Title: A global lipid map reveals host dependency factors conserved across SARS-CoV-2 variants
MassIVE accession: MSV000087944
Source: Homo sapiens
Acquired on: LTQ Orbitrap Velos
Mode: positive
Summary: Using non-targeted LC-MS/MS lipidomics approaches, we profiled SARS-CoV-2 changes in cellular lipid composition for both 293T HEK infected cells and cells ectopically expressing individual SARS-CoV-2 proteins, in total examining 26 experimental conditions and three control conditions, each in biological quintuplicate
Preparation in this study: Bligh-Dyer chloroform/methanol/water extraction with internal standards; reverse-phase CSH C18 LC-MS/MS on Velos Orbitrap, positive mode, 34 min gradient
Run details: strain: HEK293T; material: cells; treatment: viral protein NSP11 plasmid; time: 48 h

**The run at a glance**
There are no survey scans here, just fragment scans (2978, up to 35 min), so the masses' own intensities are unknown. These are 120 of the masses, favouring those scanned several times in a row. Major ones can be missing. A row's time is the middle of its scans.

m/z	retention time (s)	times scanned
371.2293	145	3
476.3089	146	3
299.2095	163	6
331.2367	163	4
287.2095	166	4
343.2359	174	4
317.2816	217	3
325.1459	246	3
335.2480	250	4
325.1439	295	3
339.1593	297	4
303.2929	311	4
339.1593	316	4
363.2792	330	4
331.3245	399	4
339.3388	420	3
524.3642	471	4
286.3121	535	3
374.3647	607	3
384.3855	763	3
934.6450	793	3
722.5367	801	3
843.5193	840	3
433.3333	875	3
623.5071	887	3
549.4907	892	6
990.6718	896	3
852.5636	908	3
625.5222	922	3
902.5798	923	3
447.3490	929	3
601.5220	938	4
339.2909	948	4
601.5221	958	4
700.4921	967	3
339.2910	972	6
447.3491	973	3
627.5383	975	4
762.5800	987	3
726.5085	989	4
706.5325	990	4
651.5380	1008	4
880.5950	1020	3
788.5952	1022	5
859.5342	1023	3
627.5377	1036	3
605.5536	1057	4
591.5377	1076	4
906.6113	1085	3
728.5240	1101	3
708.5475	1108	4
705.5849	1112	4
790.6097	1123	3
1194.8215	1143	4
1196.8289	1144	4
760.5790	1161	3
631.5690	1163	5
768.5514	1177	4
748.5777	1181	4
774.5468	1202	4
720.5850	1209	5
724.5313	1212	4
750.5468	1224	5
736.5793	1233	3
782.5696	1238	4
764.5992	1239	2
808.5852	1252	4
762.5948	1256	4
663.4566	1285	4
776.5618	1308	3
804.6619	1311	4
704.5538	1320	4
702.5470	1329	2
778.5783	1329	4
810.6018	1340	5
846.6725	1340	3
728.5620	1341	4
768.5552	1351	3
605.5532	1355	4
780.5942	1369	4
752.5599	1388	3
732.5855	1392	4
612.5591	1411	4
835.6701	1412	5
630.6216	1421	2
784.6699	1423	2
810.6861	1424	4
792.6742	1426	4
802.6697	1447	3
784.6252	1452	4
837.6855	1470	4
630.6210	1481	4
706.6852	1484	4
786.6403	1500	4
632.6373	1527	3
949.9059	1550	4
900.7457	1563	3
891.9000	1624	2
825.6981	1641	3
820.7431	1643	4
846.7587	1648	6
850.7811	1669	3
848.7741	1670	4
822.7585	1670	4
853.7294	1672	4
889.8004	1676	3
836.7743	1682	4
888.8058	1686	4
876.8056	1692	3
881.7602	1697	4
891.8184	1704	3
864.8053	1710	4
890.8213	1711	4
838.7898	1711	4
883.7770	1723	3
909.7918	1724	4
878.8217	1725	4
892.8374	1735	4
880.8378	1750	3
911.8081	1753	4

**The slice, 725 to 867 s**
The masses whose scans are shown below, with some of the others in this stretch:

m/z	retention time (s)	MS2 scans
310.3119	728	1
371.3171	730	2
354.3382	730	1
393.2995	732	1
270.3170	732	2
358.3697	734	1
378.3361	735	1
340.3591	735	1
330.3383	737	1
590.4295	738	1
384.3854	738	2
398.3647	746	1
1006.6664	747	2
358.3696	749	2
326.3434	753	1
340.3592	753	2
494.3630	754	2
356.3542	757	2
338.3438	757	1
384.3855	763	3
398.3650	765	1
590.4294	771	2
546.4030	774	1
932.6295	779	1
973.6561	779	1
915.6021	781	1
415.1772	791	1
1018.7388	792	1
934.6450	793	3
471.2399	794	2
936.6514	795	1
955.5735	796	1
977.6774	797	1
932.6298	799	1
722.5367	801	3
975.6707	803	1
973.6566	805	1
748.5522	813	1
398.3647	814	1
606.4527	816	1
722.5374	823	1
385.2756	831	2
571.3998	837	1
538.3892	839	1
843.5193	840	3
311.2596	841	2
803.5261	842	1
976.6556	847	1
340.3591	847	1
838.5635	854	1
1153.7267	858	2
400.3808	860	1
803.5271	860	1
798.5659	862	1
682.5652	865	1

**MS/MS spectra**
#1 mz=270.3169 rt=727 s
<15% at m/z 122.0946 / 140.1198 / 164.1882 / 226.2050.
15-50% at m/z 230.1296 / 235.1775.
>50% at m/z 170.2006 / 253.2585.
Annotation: Tentative composition C18H40N+. Some main peaks are unassigned, so the spectrum may be mixed.

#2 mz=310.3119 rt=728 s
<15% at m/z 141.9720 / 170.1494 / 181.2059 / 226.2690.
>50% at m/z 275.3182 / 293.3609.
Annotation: The ion is C20H40NO+. This scan alone may not settle the call. Some main peaks are unassigned, so the spectrum may be mixed.

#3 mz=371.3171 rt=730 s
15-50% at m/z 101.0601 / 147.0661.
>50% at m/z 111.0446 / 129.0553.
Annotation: [M+H]+ of C22H42O4, probably Di(2-ethylhexyl) adipate, CCCCC(CC)COC(=O)CCCCC(=O)OCC(CC)CCCC. Class: Fatty Acyls.
Chance of each structure for C22H42O4 [M+H]+: Di(2-ethylhexyl) adipate, CCCCC(CC)COC(=O)CCCCC(=O)OCC(CC)CCCC: 0.75; Dioctyl adipate, CCCCCCCCOC(=O)CCCCC(=O)OCCCCCCCC: 0.07; not listed: 0.18
Fragment ions: 101.0601: C5H9O2+; 111.0446: C6H7O2+; 129.0553: C6H9O3+; 147.0661: C6H11O4+

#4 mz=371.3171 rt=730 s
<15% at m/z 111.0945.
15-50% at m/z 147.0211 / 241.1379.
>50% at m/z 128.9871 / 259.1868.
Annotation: The ion is C22H43O4+. This scan alone may not settle the call. Some main peaks are unassigned, so the spectrum may be mixed.

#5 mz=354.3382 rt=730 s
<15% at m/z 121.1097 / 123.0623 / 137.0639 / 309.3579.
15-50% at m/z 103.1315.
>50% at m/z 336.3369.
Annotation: Tentative composition C22H44NO2+. This scan alone may not settle the call. Some main peaks are unassigned, so the spectrum may be mixed.

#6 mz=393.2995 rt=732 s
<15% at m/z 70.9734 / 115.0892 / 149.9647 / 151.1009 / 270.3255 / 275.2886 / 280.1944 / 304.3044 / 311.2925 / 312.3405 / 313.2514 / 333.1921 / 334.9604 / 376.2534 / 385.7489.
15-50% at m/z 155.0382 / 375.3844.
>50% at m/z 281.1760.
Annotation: Elutes with scan 3, and the two masses fit one molecule, C22H42O4, as [M+H]+ there and [M+Na]+ here. The ion is then C22H42NaO4+.

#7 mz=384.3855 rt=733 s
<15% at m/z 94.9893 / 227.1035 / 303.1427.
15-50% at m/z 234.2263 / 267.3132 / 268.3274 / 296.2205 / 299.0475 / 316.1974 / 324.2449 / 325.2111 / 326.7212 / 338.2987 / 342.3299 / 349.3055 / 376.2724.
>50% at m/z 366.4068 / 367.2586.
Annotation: Tentative composition C24H50NO2+. Some main peaks are unassigned, so the spectrum may be mixed.

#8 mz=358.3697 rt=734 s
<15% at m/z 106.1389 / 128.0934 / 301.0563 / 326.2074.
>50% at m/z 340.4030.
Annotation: The ion is C22H48NO2+. Some main peaks are unassigned, so the spectrum may be mixed.

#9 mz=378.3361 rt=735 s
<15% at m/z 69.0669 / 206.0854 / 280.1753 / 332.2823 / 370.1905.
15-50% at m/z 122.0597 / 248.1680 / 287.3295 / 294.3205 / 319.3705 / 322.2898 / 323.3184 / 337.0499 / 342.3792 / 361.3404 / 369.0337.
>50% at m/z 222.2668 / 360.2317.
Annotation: The ion is C22H45NNaO2+. This ion alone may not settle the call. Some main peaks are unassigned, so the spectrum may be mixed.

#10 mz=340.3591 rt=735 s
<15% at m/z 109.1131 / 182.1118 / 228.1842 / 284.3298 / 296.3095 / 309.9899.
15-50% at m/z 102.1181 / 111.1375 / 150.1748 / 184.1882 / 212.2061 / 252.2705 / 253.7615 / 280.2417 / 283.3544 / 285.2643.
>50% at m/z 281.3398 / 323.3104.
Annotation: Tentative composition C22H46NO+. This scan alone may not settle the call. Some main peaks are unassigned, so the spectrum may be mixed.

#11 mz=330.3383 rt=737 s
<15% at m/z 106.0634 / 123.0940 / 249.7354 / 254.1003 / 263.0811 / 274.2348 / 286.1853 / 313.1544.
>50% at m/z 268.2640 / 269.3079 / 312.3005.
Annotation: The ion is C20H44NO2+.

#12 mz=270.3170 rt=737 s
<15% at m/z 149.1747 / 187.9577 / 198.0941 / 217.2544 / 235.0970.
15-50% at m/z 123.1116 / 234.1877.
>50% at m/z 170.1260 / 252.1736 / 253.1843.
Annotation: Tentative composition C18H40N+. Some main peaks are unassigned, so the spectrum may be mixed.

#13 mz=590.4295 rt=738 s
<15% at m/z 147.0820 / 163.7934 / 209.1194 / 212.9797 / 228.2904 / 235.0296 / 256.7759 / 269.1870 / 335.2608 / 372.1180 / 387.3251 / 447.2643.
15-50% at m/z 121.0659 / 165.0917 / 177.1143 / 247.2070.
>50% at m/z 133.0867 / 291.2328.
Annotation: Low-mass fragments fit 133.0867 C6H13O3+, 121.0659 C8H9O+. Possible markers: 133.0867 (polyethylene glycol unit).

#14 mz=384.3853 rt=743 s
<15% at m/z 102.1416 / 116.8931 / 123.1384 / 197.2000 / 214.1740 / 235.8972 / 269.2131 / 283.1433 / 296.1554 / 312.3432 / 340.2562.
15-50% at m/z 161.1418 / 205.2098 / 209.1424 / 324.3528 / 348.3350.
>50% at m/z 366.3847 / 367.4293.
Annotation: Tentative composition C24H50NO2+. Some main peaks are unassigned, so the spectrum may be mixed.

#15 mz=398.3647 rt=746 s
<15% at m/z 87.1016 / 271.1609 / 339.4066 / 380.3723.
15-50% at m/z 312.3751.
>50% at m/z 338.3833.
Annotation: Tentative composition C24H48NO3+. This scan alone may not settle the call. Some main peaks are unassigned, so the spectrum may be mixed.

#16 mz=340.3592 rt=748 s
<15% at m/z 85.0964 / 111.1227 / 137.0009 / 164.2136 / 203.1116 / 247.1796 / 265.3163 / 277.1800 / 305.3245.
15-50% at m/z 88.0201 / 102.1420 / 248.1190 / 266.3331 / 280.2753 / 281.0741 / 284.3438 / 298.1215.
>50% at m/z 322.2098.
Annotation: Tentative composition C22H46NO+. This scan alone may not settle the call. Some main peaks are unassigned, so the spectrum may be mixed.

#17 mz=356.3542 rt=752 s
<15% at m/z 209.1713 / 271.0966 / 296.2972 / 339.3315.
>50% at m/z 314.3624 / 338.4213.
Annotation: Tentative composition C22H46NO2+. This scan alone may not settle the call. Some main peaks are unassigned, so the spectrum may be mixed.

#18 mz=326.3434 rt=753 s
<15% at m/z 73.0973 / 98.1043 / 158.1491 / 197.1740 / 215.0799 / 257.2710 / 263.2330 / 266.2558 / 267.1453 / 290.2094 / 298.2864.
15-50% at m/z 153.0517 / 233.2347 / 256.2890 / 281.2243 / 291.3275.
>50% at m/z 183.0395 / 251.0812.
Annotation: Tentative composition C21H44NO+. This scan alone may not settle the call. Some main peaks are unassigned, so the spectrum may be mixed.

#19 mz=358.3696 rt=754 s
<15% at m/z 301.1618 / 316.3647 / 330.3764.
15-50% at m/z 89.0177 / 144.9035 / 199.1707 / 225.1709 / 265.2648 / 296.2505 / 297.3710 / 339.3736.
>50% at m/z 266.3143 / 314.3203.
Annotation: [M+NH4]+ of C22H44O2; a weak lead is Butyl stearate, CCCCCCCCCCCCCCCCCC(=O)OCCCC or something close to it.

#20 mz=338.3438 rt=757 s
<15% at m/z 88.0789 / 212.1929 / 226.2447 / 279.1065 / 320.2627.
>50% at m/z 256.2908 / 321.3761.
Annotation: Tentative composition C22H44NO+. This scan alone may not settle the call. Some main peaks are unassigned, so the spectrum may be mixed.

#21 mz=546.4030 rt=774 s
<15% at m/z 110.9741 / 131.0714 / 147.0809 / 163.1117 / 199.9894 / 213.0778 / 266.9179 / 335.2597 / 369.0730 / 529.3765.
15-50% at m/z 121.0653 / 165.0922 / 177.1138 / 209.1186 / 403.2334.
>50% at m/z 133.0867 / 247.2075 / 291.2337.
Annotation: [M+NH4]+ of C29H52O8; a weak lead is CCCCCCCCCc1ccc(OCCOCCOCCOCCOCCOCCOCCO)cc1 or something close to it.
Chance of each structure for C29H52O8 [M+NH4]+: CCCCCCCCCc1ccc(OCCOCCOCCOCCOCCOCCOCCO)cc1: 0.21; CCCCCCC(C)(C)c1ccc(OCCOCCOCCOCCOCCOCCOCCO)cc1: 0.17; not listed: 0.62
Fragment ions: 121.0653: C8H9O+; 131.0714: C6H11O3+; 147.0809: C10H11O+; 163.1117: C11H15O+; 165.0922: C10H13O2+; 209.1186: C12H17O3+; 213.0778: C10H13O5+; 247.2075: C17H27O+; 291.2337: C19H31O2+; 529.3765: C29H53O8+ (NH3 lost)

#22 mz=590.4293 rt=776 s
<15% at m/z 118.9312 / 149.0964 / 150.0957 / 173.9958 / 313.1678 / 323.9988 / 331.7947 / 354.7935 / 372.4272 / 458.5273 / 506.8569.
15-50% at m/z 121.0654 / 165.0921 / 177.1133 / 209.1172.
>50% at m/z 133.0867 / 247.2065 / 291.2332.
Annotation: [M+NH4]+ of C31H56O9; a weak lead is CCCCCCCCCc1ccc(OCCOCCOCCOCCOCCOCCOCCOCCO)cc1 or something close to it.
Chance of each structure for C31H56O9 [M+NH4]+: CCCCCCCCCc1ccc(OCCOCCOCCOCCOCCOCCOCCOCCO)cc1: 0.33; CCC(C)CCC(CC)c1ccc(OCCOCCOCCOCCOCCOCCOCCOCCO)cc1: 0.04; CCCCCCC(C)(C)c1ccc(OCCOCCOCCOCCOCCOCCOCCOCCO)cc1: 0.04; CCCCC(CCCC)c1ccc(OCCOCCOCCOCCOCCOCCOCCOCCO)cc1: 0.03; not listed: 0.56
Fragment ions: 121.0654: C8H9O+; 149.0964: C10H13O+; 165.0921: C10H13O2+; 247.2065: C17H27O+; 291.2332: C19H31O2+

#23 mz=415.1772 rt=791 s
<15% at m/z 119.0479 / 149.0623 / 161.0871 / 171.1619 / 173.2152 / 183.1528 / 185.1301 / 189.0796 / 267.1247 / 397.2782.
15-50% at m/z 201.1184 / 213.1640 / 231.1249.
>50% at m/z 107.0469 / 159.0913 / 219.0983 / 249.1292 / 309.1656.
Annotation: Tentative composition C23H27O7+. Some main peaks are unassigned, so the spectrum may be mixed.

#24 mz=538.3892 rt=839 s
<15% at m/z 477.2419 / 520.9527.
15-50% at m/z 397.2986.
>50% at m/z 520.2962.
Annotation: Tentative composition C27H57NO7P+. Some main peaks are unassigned, so the spectrum may be mixed.

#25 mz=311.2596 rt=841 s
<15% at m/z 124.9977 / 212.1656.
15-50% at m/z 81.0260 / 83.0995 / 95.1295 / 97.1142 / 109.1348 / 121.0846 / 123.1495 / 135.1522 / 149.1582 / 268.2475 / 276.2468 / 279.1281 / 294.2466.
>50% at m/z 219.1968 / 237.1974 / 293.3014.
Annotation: Tentative composition C19H35O3+. Some main peaks are unassigned, so the spectrum may be mixed.

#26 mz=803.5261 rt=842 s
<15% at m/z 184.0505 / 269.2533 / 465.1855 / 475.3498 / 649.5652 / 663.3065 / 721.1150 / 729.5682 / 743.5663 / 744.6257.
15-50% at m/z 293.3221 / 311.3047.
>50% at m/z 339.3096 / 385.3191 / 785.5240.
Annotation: Tentative composition C46H76O9P+. This scan alone may not settle the call. Some main peaks are unassigned, so the spectrum may be mixed.

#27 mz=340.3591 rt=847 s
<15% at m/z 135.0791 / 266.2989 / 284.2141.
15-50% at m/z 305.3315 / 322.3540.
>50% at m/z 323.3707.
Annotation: Tentative composition C22H46NO+. This scan alone may not settle the call. Some main peaks are unassigned, so the spectrum may be mixed.

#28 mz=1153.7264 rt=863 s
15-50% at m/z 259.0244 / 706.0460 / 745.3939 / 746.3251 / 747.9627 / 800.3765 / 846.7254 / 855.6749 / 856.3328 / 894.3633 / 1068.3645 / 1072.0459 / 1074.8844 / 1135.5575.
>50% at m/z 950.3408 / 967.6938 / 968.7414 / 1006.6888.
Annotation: Tentative composition C57H105N2O21+. This ion alone may not settle the call.

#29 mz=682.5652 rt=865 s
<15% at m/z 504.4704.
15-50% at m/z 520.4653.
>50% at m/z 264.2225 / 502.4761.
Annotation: Likely the lipid HexCer 34:1;O2 (C40H77NO8, [M+H-H2O]+). This scan alone may not settle the call.
Fragment ions: 502.4761: C34H62O2+•; 504.4704: C37H60+•; 520.4653: C37H60O+•

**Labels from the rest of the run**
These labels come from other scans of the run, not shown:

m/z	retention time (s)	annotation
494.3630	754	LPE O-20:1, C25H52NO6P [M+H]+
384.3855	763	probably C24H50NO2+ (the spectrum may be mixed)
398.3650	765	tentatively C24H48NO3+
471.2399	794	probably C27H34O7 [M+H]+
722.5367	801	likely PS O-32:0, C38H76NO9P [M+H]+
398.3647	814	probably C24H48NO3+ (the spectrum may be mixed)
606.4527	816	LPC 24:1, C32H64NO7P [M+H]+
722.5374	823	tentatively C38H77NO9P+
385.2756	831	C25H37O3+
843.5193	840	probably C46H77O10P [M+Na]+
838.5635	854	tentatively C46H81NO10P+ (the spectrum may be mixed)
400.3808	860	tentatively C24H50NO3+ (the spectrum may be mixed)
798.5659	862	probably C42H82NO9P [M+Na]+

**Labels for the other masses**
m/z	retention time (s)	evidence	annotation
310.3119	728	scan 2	probably C20H40NO+ (the spectrum may be mixed)
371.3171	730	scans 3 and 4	likely Di(2-ethylhexyl) adipate, C22H42O4 [M+H]+, usually a lab contaminant
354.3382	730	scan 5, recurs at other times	tentatively C22H44NO2+ (the spectrum may be mixed) (perhaps background, or a peak's tail)
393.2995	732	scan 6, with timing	probably [M+Na]+ of the molecule that gives 371.3171 (likely Di(2-ethylhexyl) adipate), usually a lab contaminant
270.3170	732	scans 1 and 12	tentatively C18H40N+ (the spectrum may be mixed)
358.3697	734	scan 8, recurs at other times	probably C22H48NO2+ (the spectrum may be mixed) (perhaps background, or a peak's tail)
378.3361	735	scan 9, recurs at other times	probably C22H45NNaO2+ (the spectrum may be mixed) (perhaps background, or a peak's tail)
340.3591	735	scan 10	tentatively C22H46NO+ (the spectrum may be mixed)
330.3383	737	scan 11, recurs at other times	probably C20H44NO2+ (perhaps background, or a peak's tail)
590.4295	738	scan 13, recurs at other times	unknown (perhaps background, or a peak's tail)
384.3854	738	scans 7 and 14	tentatively C24H50NO2+ (the spectrum may be mixed)
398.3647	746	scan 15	tentatively C24H48NO3+ (the spectrum may be mixed)
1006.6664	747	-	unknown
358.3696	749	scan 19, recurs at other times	tentatively Butyl stearate or an isomer, C22H44O2 [M+NH4]+ (perhaps background, or a peak's tail)
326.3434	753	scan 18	tentatively C21H44NO+ (the spectrum may be mixed)
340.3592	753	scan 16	tentatively C22H46NO+ (the spectrum may be mixed)
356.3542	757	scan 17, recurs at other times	tentatively C22H46NO2+ (the spectrum may be mixed) (perhaps background, or a peak's tail)
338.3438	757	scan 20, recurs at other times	tentatively C22H44NO+ (the spectrum may be mixed) (perhaps background, or a peak's tail)
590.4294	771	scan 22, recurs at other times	tentatively CCCCCCCCCc1ccc(OCCOCCOCCOCCOCCOCCOCCOCCO)cc1 or an isomer, C31H56O9 [M+NH4]+, usually a lab contaminant (perhaps background, or a peak's tail)
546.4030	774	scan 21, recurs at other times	tentatively CCCCCCCCCc1ccc(OCCOCCOCCOCCOCCOCCOCCO)cc1 or an isomer, C29H52O8 [M+NH4]+, usually a lab contaminant (perhaps background, or a peak's tail)
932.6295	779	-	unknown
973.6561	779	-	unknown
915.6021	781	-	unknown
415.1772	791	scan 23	tentatively C23H27O7+ (the spectrum may be mixed)
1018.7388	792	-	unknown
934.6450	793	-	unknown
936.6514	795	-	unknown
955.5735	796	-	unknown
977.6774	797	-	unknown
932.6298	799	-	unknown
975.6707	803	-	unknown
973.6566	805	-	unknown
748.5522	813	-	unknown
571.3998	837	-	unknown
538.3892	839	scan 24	tentatively C27H57NO7P+ (the spectrum may be mixed)
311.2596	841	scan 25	tentatively C19H35O3+ (the spectrum may be mixed)
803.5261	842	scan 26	tentatively C46H76O9P+ (the spectrum may be mixed)
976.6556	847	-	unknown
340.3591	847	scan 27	tentatively C22H46NO+ (the spectrum may be mixed)
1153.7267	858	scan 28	tentatively C57H105N2O21+
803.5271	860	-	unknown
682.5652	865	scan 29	likely HexCer 34:1;O2, C40H77NO8 [M+H-H2O]+

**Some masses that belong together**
- At 730 s, 2 masses probably come from one molecule, likely Di(2-ethylhexyl) adipate (C22H42O4), usually a lab contaminant: 371.3171 [M+H]+ and 393.2995 [M+Na]+.